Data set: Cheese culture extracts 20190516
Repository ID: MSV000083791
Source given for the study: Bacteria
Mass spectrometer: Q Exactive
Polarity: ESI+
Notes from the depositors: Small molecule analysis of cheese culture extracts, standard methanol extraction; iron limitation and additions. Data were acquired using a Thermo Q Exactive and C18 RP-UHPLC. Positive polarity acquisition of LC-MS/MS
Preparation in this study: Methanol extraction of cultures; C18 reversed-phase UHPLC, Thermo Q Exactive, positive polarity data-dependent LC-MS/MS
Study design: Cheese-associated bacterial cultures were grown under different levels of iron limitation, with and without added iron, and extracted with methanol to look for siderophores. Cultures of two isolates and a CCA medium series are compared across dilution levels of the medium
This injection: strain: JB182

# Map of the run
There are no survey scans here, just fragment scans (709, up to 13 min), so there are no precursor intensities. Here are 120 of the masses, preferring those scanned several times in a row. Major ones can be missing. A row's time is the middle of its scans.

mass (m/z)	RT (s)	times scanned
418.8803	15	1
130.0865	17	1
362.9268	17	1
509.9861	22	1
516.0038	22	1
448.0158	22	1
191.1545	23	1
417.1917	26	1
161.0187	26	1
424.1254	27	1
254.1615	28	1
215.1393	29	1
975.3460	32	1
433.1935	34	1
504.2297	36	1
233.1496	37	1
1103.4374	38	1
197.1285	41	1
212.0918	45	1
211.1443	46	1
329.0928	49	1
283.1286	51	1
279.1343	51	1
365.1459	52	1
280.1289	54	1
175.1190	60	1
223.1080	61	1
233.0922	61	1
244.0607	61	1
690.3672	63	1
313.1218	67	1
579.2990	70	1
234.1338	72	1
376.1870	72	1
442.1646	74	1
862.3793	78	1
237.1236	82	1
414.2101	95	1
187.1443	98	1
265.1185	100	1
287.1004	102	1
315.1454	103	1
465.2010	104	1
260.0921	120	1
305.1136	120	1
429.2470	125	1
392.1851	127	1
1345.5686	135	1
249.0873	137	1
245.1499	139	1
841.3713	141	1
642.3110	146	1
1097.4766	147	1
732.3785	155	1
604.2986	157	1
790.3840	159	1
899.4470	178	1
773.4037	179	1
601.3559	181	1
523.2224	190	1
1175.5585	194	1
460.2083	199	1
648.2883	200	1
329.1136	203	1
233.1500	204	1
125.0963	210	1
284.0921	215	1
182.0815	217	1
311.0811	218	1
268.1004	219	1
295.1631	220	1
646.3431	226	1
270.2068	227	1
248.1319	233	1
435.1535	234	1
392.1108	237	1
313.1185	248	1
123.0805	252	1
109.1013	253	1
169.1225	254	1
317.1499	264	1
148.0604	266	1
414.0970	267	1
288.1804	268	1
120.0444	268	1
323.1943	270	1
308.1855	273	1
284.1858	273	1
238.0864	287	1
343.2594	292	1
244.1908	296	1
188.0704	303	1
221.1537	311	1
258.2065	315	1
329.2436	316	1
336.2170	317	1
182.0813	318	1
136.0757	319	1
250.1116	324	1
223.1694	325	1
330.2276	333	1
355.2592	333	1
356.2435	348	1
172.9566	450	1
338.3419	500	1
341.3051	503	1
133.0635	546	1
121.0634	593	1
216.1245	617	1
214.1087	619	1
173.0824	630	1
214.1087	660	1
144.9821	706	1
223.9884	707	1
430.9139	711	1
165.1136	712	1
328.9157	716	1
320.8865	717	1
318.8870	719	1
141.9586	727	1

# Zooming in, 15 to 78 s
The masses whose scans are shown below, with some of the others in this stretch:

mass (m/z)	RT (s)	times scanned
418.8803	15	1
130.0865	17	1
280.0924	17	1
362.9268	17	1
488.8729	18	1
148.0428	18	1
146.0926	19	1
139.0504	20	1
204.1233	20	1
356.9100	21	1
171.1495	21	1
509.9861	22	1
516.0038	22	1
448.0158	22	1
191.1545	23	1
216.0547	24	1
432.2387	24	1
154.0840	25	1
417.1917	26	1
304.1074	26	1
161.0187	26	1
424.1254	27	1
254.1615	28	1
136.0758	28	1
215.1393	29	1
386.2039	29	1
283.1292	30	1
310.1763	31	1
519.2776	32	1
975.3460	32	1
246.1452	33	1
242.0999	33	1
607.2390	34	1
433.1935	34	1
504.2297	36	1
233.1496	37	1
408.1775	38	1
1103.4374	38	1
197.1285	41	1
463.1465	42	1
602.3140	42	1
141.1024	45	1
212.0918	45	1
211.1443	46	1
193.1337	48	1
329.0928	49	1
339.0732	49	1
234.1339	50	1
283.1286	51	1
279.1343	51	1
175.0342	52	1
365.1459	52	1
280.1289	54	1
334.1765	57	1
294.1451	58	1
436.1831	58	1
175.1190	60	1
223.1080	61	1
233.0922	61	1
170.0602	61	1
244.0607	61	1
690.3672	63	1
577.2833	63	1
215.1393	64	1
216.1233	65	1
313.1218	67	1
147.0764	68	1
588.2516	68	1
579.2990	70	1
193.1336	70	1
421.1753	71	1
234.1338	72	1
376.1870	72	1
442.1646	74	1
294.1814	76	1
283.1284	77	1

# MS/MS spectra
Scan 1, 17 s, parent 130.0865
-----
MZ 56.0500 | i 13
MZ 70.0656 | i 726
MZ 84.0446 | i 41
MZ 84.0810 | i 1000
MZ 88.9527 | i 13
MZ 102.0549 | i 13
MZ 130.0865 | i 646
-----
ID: C6H12NO2+; most likely C6H11NO2 as [M+H]+. No structure assigned. Likely class: Carboxylic acids and derivatives.
Structure candidates for C6H11NO2 [M+H]+, most likely first:
  Pipecolic acid, O=C(O)C1CCCCN1: 0.35
  N-Methyl-L-proline, CN1CCCC1C(=O)O: 0.04
  something else: 0.61
Assigned peaks:
  130.0865 C6H12NO2+ (precursor)
  84.0810 C5H10N+ (loss of CH2O2)
  84.0446 C4H6NO+ (loss of C2H6O)
  70.0656 C4H8N+ (loss of C2H4O2)

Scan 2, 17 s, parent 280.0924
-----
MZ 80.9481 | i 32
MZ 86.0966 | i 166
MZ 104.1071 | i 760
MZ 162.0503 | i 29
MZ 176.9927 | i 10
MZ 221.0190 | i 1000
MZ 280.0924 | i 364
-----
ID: Glycero-3-phosphocholine, C[N+](C)(C)CCOP(=O)([O-])OCC(O)CO; C8H20NO6P, [M+Na]+. No standard was run. Likely class: Glycerophospholipids.
Structure candidates for C8H20NO6P [M+Na]+, most likely first:
  Glycero-3-phosphocholine, C[N+](C)(C)CCOP(=O)([O-])OCC(O)CO: 0.98
  something else: 0.02
Assigned peaks:
  280.0924 C8H20NNaO6P+ (precursor)
  221.0190 C5H11NaO6P+ (piece *CCOP(=O)([O-])OCC(O)CO)
  104.1071 C5H14NO+ choline
  86.0966 C5H12N+

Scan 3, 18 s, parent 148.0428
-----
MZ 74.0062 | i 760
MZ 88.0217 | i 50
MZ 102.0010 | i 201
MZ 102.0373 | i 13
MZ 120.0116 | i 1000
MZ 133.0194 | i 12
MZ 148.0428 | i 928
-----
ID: Composition C5H10NO2S+; not identified further. Likely class: Carboxylic acids and derivatives.
Assigned peaks:
  148.0428 C5H10NO2S+ (precursor)
  120.0116 C3H6NO2S+ (loss of C2H4)
  102.0010 C3H4NOS+ (loss of C2H6O)
  88.0217 C3H6NS+ (loss of C2H4O2)
  74.0062 C2H4NS+ (loss of C3H6O2)

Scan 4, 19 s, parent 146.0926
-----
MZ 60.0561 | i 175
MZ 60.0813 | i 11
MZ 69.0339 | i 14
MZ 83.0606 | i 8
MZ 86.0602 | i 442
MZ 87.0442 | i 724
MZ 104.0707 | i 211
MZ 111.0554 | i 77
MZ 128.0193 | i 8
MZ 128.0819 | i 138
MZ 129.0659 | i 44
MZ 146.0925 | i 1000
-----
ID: Putatively 4-guanidinobutanoic acid (C5H11N3O2, [M+H]+): NC(N)=NCCCC(=O)O. Belongs to Carboxylic acids and derivatives.
Assigned peaks:
  146.0925 C5H12N3O2+ (precursor)
  129.0659 C5H9N2O2+ (loss of NH3)
  128.0819 C5H10N3O+ (loss of H2O)
  111.0554 C5H7N2O+ (loss of H2O + NH3)
  104.0707 C4H10NO2+ (loss of CH2N2)
  87.0442 C4H7O2+ (piece *CCCC(=O)O)
  86.0602 C4H8NO+ (loss of CH4N2O)
  83.0606 C4H7N2+ (loss of CH5NO2)
  69.0339 C4H5O+ (loss of CH7N3O)

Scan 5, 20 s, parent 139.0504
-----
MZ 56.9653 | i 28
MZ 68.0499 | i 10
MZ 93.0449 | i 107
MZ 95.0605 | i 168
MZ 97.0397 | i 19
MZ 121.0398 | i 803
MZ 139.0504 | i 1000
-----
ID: [M+H]+ of Urocanic acid (C6H6N2O2); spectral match. C(=CC(=O)O)c1c[nH]cn1 A positional isomer or stereoisomer could give the same spectrum. Compound class: Organoheterocyclic compounds / Azoles.
Assigned peaks:
  139.0504 C6H7N2O2+ (precursor)
  121.0398 C6H5N2O+ (loss of H2O)
  97.0397 C4H5N2O+ (loss of C2H2O)
  95.0605 C5H7N2+ (loss of CO2)
  93.0449 C5H5N2+ (loss of CH2O2)
  68.0499 C4H6N+ (loss of C2HNO2)

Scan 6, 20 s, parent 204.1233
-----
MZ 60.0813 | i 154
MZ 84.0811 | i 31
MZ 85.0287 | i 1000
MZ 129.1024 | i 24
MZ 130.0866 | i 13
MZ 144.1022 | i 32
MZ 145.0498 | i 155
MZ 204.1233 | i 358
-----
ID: Composition C9H18NO4+; not identified further.
Assigned peaks:
  204.1233 C9H18NO4+ (precursor)
  145.0498 C6H9O4+ (loss of C3H9N)
  85.0287 C4H5O2+
  60.0813 C3H10N+

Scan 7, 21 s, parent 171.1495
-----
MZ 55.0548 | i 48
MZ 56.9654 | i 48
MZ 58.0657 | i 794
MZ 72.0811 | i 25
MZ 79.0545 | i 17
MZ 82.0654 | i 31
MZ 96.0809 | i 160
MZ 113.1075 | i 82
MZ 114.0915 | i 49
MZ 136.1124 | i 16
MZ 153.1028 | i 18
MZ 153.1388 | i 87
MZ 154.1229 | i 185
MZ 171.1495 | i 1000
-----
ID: C9H19N2O+; most likely C9H18N2O as [M+H]+. No structure assigned.
Structure candidates for C9H18N2O [M+H]+, most likely first:
  CC1(C)CC(=NO)CC(C)(C)N1: 0.38
  something else: 0.62
Assigned peaks:
  171.1495 C9H19N2O+ (precursor)
  154.1229 C9H16NO+ (loss of NH3)
  153.1388 C9H17N2+ (loss of H2O)
  114.0915 C6H12NO+ (loss of C3H7N)
  113.1075 C6H13N2+ (loss of C3H6O)
  96.0809 C6H10N+ (loss of C3H9NO)
  58.0657 C3H8N+
  55.0548 C4H7+

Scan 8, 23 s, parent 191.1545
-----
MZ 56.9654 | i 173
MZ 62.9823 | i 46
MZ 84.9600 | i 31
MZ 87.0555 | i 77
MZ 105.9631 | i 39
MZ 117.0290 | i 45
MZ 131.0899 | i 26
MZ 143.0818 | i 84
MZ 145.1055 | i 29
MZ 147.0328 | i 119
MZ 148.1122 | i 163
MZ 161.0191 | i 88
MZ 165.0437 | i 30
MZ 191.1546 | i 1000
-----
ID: Best ion formula, uncertain: C12H19N2+. This scan alone may not settle the call.

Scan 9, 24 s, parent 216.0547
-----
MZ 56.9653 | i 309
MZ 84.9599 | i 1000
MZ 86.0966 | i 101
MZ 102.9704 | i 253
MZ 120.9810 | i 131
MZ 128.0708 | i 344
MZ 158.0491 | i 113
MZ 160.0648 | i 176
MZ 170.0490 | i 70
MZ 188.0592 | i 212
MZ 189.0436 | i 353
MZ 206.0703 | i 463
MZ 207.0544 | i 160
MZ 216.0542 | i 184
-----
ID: Likely calcium adduct ion: CaC7H14NO4+.

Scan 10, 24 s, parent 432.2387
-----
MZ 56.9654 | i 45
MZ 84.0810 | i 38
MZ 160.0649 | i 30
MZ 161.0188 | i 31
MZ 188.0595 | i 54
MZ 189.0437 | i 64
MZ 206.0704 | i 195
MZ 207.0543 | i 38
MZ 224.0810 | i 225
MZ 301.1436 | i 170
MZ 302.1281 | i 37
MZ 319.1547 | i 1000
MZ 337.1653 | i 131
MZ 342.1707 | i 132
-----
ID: C24H34NO6+; most likely C24H30O6 as [M+NH4]+. No structure assigned. This scan alone may not settle the call.
Assigned peaks:
  342.1707 C20H24NO4+ (loss of C4H10O2)
  337.1653 C18H25O6+ (loss of C6H9N)
  319.1547 C18H23O5+
  301.1436 C18H21O4+

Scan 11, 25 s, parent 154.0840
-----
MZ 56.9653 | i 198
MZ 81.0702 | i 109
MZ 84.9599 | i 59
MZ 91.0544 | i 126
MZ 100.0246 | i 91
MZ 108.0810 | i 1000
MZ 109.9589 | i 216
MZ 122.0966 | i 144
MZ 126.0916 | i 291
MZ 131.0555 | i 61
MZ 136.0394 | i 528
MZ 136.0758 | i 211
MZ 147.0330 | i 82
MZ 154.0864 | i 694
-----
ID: C8H12NO2+; most likely C8H11NO2 as [M+H]+. No structure assigned.
Assigned peaks:
  154.0864 C8H12NO2+ (precursor)
  136.0758 C8H10NO+ (loss of H2O)
  126.0916 C7H12NO+ (loss of CO)
  108.0810 C7H10N+ (loss of CH2O2)
  91.0544 C7H7+ (loss of CH5NO2)
  81.0702 C6H9+ (loss of C2H3NO2)

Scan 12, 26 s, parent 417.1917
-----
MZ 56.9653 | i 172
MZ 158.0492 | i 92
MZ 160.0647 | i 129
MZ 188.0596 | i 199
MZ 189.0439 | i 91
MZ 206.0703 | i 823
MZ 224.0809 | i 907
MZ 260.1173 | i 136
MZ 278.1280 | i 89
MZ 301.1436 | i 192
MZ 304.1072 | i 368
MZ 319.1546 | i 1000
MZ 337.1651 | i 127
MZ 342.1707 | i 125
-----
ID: Reads as metal adduct ion.

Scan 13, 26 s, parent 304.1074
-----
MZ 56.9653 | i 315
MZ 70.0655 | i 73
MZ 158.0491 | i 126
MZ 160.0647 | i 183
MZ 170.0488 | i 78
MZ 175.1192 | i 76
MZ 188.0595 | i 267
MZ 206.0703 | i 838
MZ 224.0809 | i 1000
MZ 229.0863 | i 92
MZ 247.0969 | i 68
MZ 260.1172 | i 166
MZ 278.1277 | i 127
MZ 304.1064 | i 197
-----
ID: Likely calcium adduct ion: CaC11H22NO6+.

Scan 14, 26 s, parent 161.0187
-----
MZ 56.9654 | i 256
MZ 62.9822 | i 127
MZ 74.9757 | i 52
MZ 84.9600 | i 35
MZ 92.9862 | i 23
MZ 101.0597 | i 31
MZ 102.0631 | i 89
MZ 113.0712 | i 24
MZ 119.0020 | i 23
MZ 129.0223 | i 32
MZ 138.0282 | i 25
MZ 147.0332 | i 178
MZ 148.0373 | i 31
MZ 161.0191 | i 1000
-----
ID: Unknown.

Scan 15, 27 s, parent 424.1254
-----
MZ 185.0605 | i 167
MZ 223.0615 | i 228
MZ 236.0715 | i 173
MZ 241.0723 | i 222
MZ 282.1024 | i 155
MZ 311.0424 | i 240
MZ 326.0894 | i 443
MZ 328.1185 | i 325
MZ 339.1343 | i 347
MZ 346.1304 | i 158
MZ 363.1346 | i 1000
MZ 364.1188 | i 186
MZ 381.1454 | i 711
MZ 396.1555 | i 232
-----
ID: Unknown.

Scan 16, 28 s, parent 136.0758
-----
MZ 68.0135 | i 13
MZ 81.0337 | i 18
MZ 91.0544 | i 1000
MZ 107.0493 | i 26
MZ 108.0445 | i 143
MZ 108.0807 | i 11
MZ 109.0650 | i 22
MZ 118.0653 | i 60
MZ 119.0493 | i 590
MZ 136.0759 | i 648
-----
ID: Composition C8H10NO+; not identified further.
Assigned peaks:
  136.0759 C8H10NO+ (precursor)
  119.0493 C8H7O+ (loss of NH3)
  118.0653 C8H8N+ (loss of H2O)
  108.0445 C6H6NO+ (loss of C2H4)
  91.0544 C7H7+ (loss of CH3NO)

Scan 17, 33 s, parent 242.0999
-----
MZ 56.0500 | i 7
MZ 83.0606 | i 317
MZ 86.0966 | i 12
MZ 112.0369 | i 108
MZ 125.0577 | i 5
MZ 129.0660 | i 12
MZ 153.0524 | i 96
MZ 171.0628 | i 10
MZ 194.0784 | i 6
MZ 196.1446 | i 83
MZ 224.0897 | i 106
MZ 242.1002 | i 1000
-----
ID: Likely pantothenic acid, CC(C)(CO)C(O)C(=O)NCCC(=O)O (C9H17NO5, [M+Na]+).

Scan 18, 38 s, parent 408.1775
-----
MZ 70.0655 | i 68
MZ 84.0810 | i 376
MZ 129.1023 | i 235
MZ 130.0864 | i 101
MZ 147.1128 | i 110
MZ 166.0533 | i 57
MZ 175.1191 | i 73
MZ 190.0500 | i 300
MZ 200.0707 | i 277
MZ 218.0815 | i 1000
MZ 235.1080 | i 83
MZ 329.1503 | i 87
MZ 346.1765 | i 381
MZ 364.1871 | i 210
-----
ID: Precursor loses CO2 to 364.1871. Small ions: 147.1128 C6H15N2O2+, 130.0864 C6H12NO2+, 129.1023 C6H13N2O+, 84.0810 C5H10N+, 70.0655 C4H8N+. Often a marker: 84.0810 (lysine or pipecolate immonium); isomers are possible. Candidate ion formulas, none certain: C19H26N3O7+ 0.22.

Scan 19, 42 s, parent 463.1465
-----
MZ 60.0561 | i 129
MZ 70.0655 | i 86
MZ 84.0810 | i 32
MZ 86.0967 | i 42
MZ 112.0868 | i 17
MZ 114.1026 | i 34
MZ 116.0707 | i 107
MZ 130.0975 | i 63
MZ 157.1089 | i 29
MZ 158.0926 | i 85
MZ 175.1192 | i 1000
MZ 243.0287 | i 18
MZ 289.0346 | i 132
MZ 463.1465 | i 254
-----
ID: Best ion formula, uncertain: C20H23N4O9+. Likely class: Carboxylic acids and derivatives.
Assigned peaks:
  463.1465 C20H23N4O9+ (precursor)
  289.0346 C14H9O7+
  175.1192 C6H15N4O2+
  158.0926 C6H12N3O2+
  130.0975 C5H12N3O+
  116.0707 C5H10NO2+
  86.0967 C5H12N+
  70.0655 C4H8N+

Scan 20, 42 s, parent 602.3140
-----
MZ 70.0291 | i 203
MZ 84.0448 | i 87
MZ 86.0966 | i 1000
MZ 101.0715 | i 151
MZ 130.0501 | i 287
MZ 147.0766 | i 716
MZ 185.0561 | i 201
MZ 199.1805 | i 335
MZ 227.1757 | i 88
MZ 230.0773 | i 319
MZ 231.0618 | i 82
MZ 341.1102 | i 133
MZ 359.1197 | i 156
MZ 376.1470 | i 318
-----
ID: Best ion formula, uncertain: C25H44N7O10+. The call may need more than this one scan.
Assigned peaks:
  376.1470 C13H22N5O8+
  359.1197 C13H19N4O8+
  341.1102 C13H17N4O7+
  230.0773 C8H12N3O5+
  227.1757 C12H23N2O2+
  199.1805 C11H23N2O+
  185.0561 C7H9N2O4+
  147.0766 C5H11N2O3+
  130.0501 C5H8NO3+
  101.0715 C4H9N2O+
  86.0966 C5H12N+
  84.0448 C4H6NO+
  70.0291 C3H4NO+

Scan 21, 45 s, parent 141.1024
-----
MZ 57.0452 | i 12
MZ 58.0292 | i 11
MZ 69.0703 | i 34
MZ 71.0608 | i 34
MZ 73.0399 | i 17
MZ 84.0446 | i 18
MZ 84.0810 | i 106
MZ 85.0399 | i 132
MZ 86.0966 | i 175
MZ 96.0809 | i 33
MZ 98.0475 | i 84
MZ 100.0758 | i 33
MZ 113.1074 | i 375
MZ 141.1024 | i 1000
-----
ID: C7H13N2O+; most likely C7H12N2O as [M+H]+. No structure assigned.
Assigned peaks:
  141.1024 C7H13N2O+ (precursor)
  113.1074 C6H13N2+ (loss of CO)
  100.0758 C5H10NO+ (loss of C2H3N)
  96.0809 C6H10N+ (loss of CH3NO)
  86.0966 C5H12N+ (loss of C2HNO)
  85.0399 C3H5N2O+ (loss of C4H8)
  84.0810 C5H10N+ (loss of C2H3NO)
  84.0446 C4H6NO+ (loss of C3H7N)
  73.0399 C2H5N2O+ (loss of C5H8)
  71.0608 C3H7N2+ (loss of C4H6O)
  69.0703 C5H9+ (loss of C2H4N2O)

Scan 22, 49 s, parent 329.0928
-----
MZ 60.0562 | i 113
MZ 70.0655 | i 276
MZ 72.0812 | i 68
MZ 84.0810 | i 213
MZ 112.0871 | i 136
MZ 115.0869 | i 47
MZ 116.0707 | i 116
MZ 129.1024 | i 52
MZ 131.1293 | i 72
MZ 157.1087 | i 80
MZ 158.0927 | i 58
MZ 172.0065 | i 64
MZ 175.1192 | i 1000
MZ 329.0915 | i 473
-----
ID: Small ions: 158.0927 C6H12N3O2+, 157.1087 C6H13N4O+, 129.1024 C6H13N2O+, 116.0707 C5H10NO2+, 112.0871 C5H10N3+, 84.0810 C5H10N+, 72.0812 C4H10N+, 70.0655 C4H8N+. Often a marker: 84.0810 (lysine or pipecolate immonium), 70.0655 (proline immonium); isomers are possible.

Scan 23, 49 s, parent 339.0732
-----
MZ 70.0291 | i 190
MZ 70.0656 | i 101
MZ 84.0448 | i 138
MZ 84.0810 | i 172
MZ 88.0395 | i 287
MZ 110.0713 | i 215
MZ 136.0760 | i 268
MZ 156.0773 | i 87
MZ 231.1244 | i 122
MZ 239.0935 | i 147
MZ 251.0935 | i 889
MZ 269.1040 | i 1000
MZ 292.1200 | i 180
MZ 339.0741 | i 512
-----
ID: Small ions: 156.0773 C6H10N3O2+, 136.0760 C8H10NO+, 110.0713 C5H8N3+, 88.0395 C3H6NO2+, 84.0810 C5H10N+, 84.0448 C4H6NO+, 70.0656 C4H8N+, 70.0291 C3H4NO+. Often a marker: 136.0760 (tyrosine immonium), 110.0713 (histidine immonium), 84.0810 (lysine or pipecolate immonium); isomers are possible.

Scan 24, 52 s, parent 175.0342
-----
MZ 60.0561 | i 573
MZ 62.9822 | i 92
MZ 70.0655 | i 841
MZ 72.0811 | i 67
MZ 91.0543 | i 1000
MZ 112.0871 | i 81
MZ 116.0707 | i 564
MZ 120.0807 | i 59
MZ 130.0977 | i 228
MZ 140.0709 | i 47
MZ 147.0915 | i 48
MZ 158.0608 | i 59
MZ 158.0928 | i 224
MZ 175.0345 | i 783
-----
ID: No confident match or formula.

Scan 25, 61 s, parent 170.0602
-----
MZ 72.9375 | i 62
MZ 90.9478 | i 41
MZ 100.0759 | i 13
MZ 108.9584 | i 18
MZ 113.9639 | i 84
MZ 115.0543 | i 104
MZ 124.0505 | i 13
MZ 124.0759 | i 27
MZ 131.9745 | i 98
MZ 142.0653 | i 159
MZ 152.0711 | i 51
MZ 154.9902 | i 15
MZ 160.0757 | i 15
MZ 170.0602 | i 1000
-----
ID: C11H8NO+; most likely C11H7NO as [M+H]+. No structure assigned.

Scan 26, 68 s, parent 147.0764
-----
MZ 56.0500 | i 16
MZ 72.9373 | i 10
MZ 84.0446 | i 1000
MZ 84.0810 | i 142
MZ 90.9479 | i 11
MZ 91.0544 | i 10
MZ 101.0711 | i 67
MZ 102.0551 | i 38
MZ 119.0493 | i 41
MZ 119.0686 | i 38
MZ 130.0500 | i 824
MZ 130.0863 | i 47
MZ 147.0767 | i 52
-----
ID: Level 2: Glutamine | C5H10N2O3 | [M+H]+ | NC(=O)CCC(N)C(=O)O. Compound class: Organic acids and derivatives / Carboxylic acids and derivatives.
Assigned peaks:
  147.0767 C5H11N2O3+ (precursor)
  130.0500 C5H8NO3+ (loss of NH3)
  102.0551 C4H8NO2+ (loss of CH3NO)
  101.0711 C4H9N2O+ (loss of CH2O2)
  84.0446 C4H6NO+ (loss of CH5NO2)
  56.0500 C3H6N+ (loss of C2H5NO3)

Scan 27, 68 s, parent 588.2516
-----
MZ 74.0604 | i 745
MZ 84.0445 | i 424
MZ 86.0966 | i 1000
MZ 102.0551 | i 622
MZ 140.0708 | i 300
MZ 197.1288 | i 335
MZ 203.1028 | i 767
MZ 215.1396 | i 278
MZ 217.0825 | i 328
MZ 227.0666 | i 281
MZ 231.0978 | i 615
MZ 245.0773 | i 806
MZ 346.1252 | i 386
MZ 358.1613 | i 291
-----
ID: C24H38N5O12+; most likely C24H37N5O12 as [M+H]+. No structure assigned.
Assigned peaks:
  358.1613 C15H24N3O7+
  346.1252 C13H20N3O8+
  245.0773 C9H13N2O6+
  231.0978 C9H15N2O5+
  227.0666 C9H11N2O5+
  217.0825 C8H13N2O5+
  215.1396 C10H19N2O3+
  203.1028 C8H15N2O4+
  197.1288 C10H17N2O2+
  140.0708 C7H10NO2+
  102.0551 C4H8NO2+
  86.0966 C5H12N+
  84.0445 C4H6NO+
  74.0604 C3H8NO+

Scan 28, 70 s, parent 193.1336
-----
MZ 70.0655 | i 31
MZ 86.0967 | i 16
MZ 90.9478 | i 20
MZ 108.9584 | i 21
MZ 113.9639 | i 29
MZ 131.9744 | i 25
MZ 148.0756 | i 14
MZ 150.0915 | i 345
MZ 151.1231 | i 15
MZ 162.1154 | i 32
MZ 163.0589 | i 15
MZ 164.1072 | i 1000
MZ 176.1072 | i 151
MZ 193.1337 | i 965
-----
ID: C11H17N2O+; most likely C11H16N2O as [M+H]+. No structure assigned.
Assigned peaks:
  193.1337 C11H17N2O+ (precursor)
  176.1072 C11H14NO+ (loss of NH3)
  164.1072 C10H14NO+ (loss of CH3N)
  150.0915 C9H12NO+ (loss of C2H5N)

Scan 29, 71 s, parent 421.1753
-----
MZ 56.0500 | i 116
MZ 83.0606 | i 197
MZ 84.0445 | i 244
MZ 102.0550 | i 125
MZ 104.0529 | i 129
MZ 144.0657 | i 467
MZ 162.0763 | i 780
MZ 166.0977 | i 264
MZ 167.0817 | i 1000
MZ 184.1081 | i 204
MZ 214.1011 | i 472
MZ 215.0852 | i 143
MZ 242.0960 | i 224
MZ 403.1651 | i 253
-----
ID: C16H29N4O7S+; most likely C16H28N4O7S as [M+H]+. No structure assigned.
Structure candidates for C16H28N4O7S [M+H]+, most likely first:
  COC(=O)C(CCC(=O)O)NC(=O)C(CCSC)NC(=O)C(N)CCC(N)=O (in silico): 0.19
  something else: 0.81
Assigned peaks:
  403.1651 C16H27N4O6S+ (loss of H2O)
  242.0960 C10H16N3O2S+
  215.0852 C9H15N2O2S+
  214.1011 C9H16N3OS+
  184.1081 C8H14N3O2+
  167.0817 C8H11N2O2+
  166.0977 C8H12N3O+
  162.0763 C6H12NO4+
  144.0657 C6H10NO3+
  104.0529 C4H10NS+
  102.0550 C4H8NO2+
  84.0445 C4H6NO+
  83.0606 C4H7N2+
  56.0500 C3H6N+

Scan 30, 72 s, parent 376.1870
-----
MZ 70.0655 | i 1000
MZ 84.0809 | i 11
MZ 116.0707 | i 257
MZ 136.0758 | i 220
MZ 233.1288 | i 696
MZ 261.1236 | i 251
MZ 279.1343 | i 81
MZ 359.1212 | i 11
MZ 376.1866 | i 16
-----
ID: C19H26N3O5+; most likely C19H25N3O5 as [M+H]+. No structure assigned.
Structure candidates for C19H25N3O5 [M+H]+, most likely first:
  Pro-Tyr-Pro, O=C(NC(Cc1ccc(O)cc1)C(=O)N1CCCC1C(=O)O)C1CCCN1: 0.46
  Tyr-Pro-Pro, NC(Cc1ccc(O)cc1)C(=O)N1CCCC1C(=O)N1CCCC1C(=O)O: 0.06
  something else: 0.48
Assigned peaks:
  376.1866 C19H26N3O5+ (precursor)
  279.1343 C14H19N2O4+ (loss of C5H7NO)
  261.1236 C14H17N2O3+
  233.1288 C13H17N2O2+
  136.0758 C8H10NO+
  116.0707 C5H10NO2+
  70.0655 C4H8N+

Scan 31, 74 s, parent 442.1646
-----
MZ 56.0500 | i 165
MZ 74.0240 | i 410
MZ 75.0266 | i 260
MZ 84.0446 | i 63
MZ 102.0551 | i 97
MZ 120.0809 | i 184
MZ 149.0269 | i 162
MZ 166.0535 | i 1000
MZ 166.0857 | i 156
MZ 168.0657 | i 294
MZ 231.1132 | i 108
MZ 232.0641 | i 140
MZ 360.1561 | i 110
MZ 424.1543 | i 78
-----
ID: C19H28N3O7S+; most likely C19H27N3O7S as [M+H]+. No structure assigned. Likely class: Carboxylic acids and derivatives.
Assigned peaks:
  424.1543 C19H26N3O6S+ (loss of H2O)
  360.1561 C18H22N3O5+
  232.0641 C9H14NO4S+
  231.1132 C13H15N2O2+
  168.0657 C8H10NO3+
  166.0857 C9H12NO2+
  166.0535 C5H12NO3S+
  149.0269 C5H9O3S+
  120.0809 C8H10N+
  102.0551 C4H8NO2+
  84.0446 C4H6NO+
  75.0266 C3H7S+
  74.0240 C2H4NO2+
  56.0500 C3H6N+

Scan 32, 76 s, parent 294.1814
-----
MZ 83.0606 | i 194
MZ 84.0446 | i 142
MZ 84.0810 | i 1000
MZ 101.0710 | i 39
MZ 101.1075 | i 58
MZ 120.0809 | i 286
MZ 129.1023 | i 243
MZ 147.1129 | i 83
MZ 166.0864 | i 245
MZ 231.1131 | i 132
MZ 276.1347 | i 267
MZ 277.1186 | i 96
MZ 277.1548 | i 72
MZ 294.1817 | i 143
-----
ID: Composition C15H24N3O3+; not identified further. Likely class: Carboxylic acids and derivatives.
Assigned peaks:
  294.1817 C15H24N3O3+ (precursor)
  277.1548 C15H21N2O3+ (loss of NH3)
  231.1131 C13H15N2O2+
  166.0864 C9H12NO2+
  147.1129 C6H15N2O2+
  129.1023 C6H13N2O+
  120.0809 C8H10N+
  101.1075 C5H13N2+
  84.0810 C5H10N+
  84.0446 C4H6NO+
  83.0606 C4H7N2+

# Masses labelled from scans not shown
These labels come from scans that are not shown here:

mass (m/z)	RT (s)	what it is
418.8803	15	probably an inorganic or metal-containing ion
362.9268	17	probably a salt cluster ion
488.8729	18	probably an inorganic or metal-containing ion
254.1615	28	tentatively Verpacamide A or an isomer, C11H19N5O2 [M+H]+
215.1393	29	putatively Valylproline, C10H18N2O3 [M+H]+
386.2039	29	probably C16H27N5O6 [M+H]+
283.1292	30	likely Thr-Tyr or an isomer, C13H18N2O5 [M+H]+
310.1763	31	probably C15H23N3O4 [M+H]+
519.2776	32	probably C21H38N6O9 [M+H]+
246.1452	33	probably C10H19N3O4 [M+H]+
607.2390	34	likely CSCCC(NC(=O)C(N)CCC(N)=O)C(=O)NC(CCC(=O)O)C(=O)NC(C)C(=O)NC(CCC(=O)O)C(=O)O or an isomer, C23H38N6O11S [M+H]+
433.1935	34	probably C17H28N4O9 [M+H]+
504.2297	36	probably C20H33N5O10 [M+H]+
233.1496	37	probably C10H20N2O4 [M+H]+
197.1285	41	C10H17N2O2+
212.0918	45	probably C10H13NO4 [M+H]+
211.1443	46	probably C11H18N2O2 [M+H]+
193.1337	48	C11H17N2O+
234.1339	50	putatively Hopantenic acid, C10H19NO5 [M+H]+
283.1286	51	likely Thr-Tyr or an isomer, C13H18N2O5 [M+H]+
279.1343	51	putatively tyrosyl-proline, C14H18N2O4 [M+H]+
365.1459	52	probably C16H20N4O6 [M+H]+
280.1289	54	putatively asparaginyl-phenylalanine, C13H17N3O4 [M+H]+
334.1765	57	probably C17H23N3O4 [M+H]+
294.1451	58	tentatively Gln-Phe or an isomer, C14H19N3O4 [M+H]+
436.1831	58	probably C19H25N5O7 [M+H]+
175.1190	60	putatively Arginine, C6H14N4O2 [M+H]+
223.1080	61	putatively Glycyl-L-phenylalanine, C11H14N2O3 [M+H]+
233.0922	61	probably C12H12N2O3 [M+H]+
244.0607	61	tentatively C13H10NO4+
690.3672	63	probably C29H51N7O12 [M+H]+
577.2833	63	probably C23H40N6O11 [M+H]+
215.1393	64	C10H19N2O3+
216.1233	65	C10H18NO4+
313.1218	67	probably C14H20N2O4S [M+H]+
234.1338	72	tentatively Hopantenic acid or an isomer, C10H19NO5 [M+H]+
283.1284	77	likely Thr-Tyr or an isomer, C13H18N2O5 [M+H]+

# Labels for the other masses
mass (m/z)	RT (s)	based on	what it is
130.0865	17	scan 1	probably C6H11NO2 [M+H]+
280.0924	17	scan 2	Glycero-3-phosphocholine, C8H20NO6P [M+Na]+
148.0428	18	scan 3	C5H10NO2S+
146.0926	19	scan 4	putatively 4-guanidinobutanoic acid, C5H11N3O2 [M+H]+
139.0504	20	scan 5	putatively Urocanic acid, C6H6N2O2 [M+H]+
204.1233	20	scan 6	C9H18NO4+
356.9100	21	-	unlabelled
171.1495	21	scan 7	probably C9H18N2O [M+H]+
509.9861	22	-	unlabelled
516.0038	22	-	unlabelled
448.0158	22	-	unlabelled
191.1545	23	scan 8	tentatively C12H19N2+
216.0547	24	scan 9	probably a calcium adduct ion
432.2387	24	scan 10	probably C24H30O6 [M+NH4]+
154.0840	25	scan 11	probably C8H11NO2 [M+H]+
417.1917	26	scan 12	probably a metal adduct ion
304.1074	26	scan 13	probably a calcium adduct ion
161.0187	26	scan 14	unlabelled
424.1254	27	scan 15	unlabelled
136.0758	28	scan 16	C8H10NO+
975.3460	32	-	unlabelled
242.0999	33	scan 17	likely pantothenic acid, C9H17NO5 [M+Na]+
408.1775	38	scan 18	unlabelled
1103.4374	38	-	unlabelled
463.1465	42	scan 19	tentatively C20H23N4O9+
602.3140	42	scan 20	tentatively C25H44N7O10+
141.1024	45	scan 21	probably C7H12N2O [M+H]+
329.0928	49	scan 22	unlabelled
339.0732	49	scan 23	unlabelled
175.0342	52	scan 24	unlabelled
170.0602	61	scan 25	probably C11H7NO [M+H]+
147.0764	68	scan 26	putatively Glutamine, C5H10N2O3 [M+H]+
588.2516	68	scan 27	probably C24H37N5O12 [M+H]+
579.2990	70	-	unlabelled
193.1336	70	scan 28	probably C11H16N2O [M+H]+
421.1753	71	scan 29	probably C16H28N4O7S [M+H]+
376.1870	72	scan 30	probably C19H25N3O5 [M+H]+
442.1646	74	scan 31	probably C19H27N3O7S [M+H]+
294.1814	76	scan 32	C15H24N3O3+